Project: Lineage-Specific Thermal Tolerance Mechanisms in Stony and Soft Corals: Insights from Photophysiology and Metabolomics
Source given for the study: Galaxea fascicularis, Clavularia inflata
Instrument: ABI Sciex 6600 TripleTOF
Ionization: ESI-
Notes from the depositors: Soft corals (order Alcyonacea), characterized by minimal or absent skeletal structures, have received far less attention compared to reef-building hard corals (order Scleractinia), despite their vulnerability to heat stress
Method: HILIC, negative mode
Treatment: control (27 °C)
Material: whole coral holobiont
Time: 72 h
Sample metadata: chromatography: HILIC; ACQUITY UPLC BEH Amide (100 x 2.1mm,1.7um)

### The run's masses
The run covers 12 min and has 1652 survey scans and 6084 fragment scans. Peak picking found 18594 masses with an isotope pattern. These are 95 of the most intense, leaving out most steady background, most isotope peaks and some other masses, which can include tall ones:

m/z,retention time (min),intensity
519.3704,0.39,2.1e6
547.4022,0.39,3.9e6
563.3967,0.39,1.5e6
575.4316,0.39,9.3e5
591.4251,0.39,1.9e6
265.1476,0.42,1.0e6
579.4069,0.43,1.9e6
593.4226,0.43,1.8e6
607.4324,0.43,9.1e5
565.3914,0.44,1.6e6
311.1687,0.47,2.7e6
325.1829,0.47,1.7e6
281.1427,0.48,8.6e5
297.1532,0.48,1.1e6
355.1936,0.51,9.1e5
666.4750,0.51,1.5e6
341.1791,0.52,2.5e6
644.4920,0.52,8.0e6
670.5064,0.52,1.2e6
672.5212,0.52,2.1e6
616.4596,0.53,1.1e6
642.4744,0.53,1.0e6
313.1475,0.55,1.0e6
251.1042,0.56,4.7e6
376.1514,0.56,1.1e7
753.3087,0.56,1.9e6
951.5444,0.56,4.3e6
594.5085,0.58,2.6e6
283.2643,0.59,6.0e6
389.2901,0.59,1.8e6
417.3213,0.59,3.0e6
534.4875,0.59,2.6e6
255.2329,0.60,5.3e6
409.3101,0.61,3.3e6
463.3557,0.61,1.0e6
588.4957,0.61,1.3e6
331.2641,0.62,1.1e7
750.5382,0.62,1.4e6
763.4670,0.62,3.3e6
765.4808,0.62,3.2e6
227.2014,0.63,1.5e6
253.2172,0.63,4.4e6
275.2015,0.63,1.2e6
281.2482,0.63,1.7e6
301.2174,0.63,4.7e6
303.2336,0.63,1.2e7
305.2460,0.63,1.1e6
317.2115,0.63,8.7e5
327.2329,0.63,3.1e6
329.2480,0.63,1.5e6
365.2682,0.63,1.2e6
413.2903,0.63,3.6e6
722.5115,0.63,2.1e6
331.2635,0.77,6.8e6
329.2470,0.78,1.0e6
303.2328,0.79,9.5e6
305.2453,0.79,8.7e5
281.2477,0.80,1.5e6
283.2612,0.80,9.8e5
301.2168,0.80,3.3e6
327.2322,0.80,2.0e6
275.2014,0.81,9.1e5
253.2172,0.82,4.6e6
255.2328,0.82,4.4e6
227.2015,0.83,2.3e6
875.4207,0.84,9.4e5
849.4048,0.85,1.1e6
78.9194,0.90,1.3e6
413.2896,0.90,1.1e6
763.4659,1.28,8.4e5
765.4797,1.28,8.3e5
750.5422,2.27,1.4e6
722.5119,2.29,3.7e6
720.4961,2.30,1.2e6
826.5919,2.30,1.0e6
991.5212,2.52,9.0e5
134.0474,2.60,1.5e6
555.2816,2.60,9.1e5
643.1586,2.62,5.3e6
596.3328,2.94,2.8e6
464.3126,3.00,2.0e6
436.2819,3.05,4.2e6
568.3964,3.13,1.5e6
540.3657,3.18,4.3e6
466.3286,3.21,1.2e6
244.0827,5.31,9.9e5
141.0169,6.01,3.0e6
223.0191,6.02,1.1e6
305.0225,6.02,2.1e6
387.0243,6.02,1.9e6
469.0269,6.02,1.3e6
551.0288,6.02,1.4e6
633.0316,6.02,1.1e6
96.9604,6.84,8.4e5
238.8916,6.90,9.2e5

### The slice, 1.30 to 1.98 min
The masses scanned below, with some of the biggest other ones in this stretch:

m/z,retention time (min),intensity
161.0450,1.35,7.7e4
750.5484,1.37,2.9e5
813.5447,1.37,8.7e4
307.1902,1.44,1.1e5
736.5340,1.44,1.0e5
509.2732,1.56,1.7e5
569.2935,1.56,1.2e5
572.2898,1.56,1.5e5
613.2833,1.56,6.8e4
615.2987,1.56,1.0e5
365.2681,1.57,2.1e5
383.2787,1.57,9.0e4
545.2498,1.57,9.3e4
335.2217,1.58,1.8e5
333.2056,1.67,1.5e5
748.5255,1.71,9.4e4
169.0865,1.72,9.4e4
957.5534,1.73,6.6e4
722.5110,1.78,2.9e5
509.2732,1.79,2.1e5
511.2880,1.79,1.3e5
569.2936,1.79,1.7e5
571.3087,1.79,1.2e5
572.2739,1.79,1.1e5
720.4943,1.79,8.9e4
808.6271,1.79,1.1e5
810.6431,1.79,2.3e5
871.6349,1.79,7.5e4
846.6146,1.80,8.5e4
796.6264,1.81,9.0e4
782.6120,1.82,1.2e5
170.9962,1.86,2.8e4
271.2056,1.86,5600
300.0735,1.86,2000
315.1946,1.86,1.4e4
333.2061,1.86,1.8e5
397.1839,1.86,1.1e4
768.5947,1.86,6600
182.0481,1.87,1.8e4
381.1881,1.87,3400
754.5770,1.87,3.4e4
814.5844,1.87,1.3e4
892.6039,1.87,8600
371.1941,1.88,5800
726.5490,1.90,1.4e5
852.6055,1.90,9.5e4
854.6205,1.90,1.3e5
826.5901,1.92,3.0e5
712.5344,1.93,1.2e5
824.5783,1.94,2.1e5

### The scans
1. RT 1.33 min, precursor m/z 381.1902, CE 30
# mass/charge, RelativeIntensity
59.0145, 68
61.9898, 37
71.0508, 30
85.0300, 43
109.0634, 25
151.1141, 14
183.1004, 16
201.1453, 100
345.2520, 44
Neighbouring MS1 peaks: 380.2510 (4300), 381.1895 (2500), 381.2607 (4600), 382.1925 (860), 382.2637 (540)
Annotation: Best ion formula, uncertain: C20H29O7-. The spectrum may be mixed.

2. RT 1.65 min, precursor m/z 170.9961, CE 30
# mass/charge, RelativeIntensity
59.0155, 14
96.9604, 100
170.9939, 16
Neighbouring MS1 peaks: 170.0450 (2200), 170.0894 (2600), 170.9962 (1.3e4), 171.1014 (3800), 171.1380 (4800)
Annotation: Best ion formula, uncertain: C3H7O6S-. Confidence 0.82.
Annotated peaks:
96.9604 HO4S-

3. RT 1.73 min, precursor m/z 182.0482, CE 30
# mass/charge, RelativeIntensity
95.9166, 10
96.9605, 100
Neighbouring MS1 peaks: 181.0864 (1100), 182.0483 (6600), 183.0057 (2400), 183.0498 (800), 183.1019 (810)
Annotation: Ion C5H12NO4S-, likely [M-H]- of C5H13NO4S; structure open. This scan alone may not settle the call. Confidence 0.87.
Annotated peaks:
96.9605 HO4S-

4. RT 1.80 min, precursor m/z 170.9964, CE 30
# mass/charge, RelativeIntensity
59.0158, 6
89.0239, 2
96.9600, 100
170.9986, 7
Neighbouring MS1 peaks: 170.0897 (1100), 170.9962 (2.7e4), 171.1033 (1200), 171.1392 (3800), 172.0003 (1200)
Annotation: Best ion formula, uncertain: C3H7O6S-. Confidence 0.82.
Annotated peaks:
96.9600 HO4S-
170.9986 C3H7O6S- (precursor)

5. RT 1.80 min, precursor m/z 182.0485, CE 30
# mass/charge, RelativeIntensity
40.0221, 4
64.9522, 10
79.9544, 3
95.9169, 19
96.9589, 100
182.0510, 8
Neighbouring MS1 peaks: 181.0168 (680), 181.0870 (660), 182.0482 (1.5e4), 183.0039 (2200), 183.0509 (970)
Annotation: Ion C5H12NO4S-, likely [M-H]- of C5H13NO4S; structure open. This scan alone may not settle the call. Confidence 0.79.
Annotated peaks:
96.9589 HO4S-
182.0510 C5H12NO4S- (precursor)

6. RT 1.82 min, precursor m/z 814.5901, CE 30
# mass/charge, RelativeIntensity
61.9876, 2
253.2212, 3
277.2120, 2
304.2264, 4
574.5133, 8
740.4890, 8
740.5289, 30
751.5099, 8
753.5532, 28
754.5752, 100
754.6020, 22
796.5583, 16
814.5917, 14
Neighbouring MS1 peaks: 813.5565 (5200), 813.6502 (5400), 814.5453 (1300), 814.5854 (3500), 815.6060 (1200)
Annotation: Tentatively the lipid PE O-38:3 (C43H82NO7P, [M+CH3COO]-). This scan alone may not settle the call. Confidence 0.67.
Annotated peaks:
754.5752 C43H81NO7P-
796.5583 C45H81O9P-•
814.5917 C45H85NO9P- (precursor)

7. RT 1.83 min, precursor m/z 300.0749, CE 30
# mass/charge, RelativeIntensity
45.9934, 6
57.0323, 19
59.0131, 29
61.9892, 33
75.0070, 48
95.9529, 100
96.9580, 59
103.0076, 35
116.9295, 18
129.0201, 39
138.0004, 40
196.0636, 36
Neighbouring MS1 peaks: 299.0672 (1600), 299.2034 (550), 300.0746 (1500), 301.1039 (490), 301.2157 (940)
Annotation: Low-mass fragments fit 129.0201 C5H5O4-, 59.0131 C2H3O2-.

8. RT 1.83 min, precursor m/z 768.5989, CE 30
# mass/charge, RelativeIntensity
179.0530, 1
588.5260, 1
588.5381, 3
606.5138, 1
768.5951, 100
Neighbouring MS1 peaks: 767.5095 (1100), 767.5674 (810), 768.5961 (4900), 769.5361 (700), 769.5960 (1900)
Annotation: Best ion formula, uncertain: C44H82NO9-. Confidence 0.89. Class: Sphingolipids.
Annotated peaks:
588.5260 C42H68O-•
588.5381 C38H70NO3-
606.5138 C37H68NO5-
768.5951 C44H82NO9- (precursor)

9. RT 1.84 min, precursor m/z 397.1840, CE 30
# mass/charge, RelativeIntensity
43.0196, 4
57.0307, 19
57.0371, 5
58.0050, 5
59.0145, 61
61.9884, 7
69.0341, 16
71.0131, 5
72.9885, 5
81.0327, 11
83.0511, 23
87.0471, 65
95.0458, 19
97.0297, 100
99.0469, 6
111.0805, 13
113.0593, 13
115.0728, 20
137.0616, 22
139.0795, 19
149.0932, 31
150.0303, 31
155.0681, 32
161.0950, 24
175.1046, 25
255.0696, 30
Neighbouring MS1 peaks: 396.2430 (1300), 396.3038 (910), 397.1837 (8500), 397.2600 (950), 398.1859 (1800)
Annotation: Best ion formula, uncertain: C20H29O8-.

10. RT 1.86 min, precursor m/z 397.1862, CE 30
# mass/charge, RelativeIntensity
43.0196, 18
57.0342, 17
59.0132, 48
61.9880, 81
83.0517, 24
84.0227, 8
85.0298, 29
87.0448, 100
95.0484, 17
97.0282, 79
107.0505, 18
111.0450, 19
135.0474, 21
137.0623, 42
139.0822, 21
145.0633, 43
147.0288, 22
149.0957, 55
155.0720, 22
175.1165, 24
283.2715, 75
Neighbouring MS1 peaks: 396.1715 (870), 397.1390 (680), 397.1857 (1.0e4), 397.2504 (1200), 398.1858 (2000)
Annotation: Best ion formula, uncertain: C20H29O8-. This scan alone may not settle the call.

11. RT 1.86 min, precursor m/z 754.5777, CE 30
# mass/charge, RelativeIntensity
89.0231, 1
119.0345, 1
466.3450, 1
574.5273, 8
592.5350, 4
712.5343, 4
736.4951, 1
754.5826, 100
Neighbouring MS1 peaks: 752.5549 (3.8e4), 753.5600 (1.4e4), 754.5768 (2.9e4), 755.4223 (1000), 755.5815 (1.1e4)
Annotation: Best ion formula, uncertain: C43H80NO9-. This scan alone may not settle the call.

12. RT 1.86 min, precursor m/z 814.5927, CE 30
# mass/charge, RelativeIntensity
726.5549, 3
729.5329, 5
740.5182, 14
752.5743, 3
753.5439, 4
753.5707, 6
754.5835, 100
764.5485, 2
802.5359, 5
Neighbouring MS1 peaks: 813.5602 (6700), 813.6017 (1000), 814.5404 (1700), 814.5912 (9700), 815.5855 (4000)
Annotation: Best ion formula, uncertain: C45H85NO9P-.

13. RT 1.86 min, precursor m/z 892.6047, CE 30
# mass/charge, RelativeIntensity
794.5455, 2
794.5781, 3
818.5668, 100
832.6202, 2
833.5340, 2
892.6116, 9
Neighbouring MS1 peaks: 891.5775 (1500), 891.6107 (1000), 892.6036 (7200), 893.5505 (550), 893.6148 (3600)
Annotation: Composition C50H87NO10P-; not identified further. Confidence 0.96. Class: Glycerophospholipids.
Annotated peaks:
818.5668 C47H81NO8P-
892.6116 C50H87NO10P- (precursor)

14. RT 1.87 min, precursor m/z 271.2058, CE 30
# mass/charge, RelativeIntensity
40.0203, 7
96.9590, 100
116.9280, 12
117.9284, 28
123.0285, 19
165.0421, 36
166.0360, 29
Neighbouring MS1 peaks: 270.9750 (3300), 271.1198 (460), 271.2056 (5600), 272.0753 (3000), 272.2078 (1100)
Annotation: Best ion formula, uncertain: C19H27O-. May be an in-source fragment. Much of the strong signal is not assigned to this ion.

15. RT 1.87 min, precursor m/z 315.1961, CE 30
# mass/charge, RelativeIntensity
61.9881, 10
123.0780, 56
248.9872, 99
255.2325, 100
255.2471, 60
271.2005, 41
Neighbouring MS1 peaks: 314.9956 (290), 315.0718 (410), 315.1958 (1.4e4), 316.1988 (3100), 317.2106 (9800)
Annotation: Ion C20H27O3-, likely [M-H]- of C20H28O3; structure open. Much of the strong signal is not assigned to this ion.

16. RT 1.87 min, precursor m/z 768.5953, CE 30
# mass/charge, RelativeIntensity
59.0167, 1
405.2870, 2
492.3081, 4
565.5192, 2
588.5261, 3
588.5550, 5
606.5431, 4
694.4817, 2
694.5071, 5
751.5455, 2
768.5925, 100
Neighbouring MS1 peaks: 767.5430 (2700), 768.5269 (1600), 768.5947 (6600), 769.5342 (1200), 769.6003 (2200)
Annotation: Ion C44H82NO9-, likely [M-H]- of C44H83NO9; structure open. Confidence 0.82.
Annotated peaks:
405.2870 C21H41O7-
565.5192 C36H69O4-
588.5261 C42H68O-•
606.5431 C38H72NO4-
768.5925 C44H82NO9- (precursor)

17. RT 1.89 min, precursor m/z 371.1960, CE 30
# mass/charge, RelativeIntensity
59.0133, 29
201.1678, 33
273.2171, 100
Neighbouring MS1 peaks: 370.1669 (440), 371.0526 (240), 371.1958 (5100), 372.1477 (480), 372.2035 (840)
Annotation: Best ion formula, uncertain: C20H32ClO4-. Another ion of the same compound would help confirm this. Much of the strong signal is not assigned to this ion.

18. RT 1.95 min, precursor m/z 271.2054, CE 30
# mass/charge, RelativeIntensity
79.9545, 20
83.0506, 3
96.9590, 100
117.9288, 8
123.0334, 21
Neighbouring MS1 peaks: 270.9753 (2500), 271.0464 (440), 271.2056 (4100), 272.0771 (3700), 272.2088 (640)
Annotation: Composition C19H27O-; not identified further. May be an in-source fragment. Much of the strong signal is not assigned to this ion.

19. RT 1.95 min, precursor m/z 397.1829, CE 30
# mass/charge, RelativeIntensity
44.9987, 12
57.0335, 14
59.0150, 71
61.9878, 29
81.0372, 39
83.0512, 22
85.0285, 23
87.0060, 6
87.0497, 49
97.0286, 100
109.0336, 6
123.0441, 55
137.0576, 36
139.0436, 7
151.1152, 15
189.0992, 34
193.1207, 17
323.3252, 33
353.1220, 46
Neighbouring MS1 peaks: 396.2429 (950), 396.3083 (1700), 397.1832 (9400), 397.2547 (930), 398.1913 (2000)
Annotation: Best ion formula, uncertain: C20H29O8-. This scan alone may not settle the call.

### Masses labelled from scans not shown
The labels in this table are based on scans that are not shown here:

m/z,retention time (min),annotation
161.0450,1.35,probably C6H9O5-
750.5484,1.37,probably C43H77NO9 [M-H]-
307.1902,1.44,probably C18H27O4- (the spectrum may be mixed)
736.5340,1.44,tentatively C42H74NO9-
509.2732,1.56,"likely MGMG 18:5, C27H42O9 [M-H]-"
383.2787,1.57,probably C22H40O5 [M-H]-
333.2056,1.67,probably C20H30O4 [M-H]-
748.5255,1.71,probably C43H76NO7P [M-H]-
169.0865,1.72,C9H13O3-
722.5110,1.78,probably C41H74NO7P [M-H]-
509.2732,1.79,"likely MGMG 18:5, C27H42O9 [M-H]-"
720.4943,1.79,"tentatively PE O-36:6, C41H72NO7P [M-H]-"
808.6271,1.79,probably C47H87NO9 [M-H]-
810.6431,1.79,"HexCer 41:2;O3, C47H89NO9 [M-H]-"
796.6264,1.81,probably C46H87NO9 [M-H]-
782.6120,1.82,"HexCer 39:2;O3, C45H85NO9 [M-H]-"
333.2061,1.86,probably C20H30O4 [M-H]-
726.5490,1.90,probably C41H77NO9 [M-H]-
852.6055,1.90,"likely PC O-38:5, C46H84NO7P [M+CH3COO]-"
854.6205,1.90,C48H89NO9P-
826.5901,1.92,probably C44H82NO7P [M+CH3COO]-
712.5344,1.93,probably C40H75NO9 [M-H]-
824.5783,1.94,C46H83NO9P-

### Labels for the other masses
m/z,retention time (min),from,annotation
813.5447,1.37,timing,probably [M+NO3]- of the molecule that gives 750.5484 (C43H77NO9)
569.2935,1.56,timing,probably [M+CH3COO]- of the molecule that gives 509.2732 (likely MGMG 18:5)
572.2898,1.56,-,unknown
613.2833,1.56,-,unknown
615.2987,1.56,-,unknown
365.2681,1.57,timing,probably [M-H-H2O]- of the molecule that gives 383.2787 (C22H40O5)
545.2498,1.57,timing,probably [M+Cl]- of the molecule that gives 509.2732 (likely MGMG 18:5)
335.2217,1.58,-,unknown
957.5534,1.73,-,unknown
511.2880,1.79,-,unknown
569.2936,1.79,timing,probably [M+CH3COO]- of the molecule that gives 509.2732 (likely MGMG 18:5)
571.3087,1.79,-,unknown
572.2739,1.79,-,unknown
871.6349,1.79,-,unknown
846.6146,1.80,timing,probably [M+Cl]- of the molecule that gives 810.6431 (HexCer 41:2;O3)
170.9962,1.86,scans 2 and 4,tentatively C3H7O6S-
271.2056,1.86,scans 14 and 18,tentatively C19H27O- (the spectrum may be mixed)
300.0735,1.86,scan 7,unknown
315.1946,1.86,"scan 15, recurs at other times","probably C20H28O3 [M-H]- (the spectrum may be mixed) (perhaps background, or a peak's tail)"
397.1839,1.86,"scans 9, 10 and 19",tentatively C20H29O8-
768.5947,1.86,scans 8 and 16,probably C44H83NO9 [M-H]-
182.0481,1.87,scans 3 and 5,probably C5H13NO4S [M-H]-
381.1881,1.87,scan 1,tentatively C20H29O7- (the spectrum may be mixed)
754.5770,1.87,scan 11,tentatively C43H80NO9-
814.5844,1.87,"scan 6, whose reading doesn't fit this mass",unknown
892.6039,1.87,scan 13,C50H87NO10P-
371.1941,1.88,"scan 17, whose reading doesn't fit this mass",unknown

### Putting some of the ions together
- At 1.37 min, 2 masses probably come from one molecule, C43H77NO9: 750.5484 [M-H]- and 813.5447 [M+NO3]-.
- At 1.56 min, 3 masses probably come from one molecule, likely MGMG 18:5 (C27H42O9): 509.2732 [M-H]-, 569.2935 [M+CH3COO]- and 545.2498 [M+Cl]-.
- At 1.57 min, 2 masses probably come from one molecule, C22H40O5: 383.2787 [M-H]- and 365.2681 [M-H-H2O]-.
- At 1.79 min, 2 masses probably come from one molecule, HexCer 41:2;O3 (C47H89NO9): 810.6431 [M-H]- and 846.6146 [M+Cl]-.
- At 1.79 min, 2 masses probably come from one molecule, likely MGMG 18:5 (C27H42O9): 509.2732 [M-H]- and 569.2936 [M+CH3COO]-.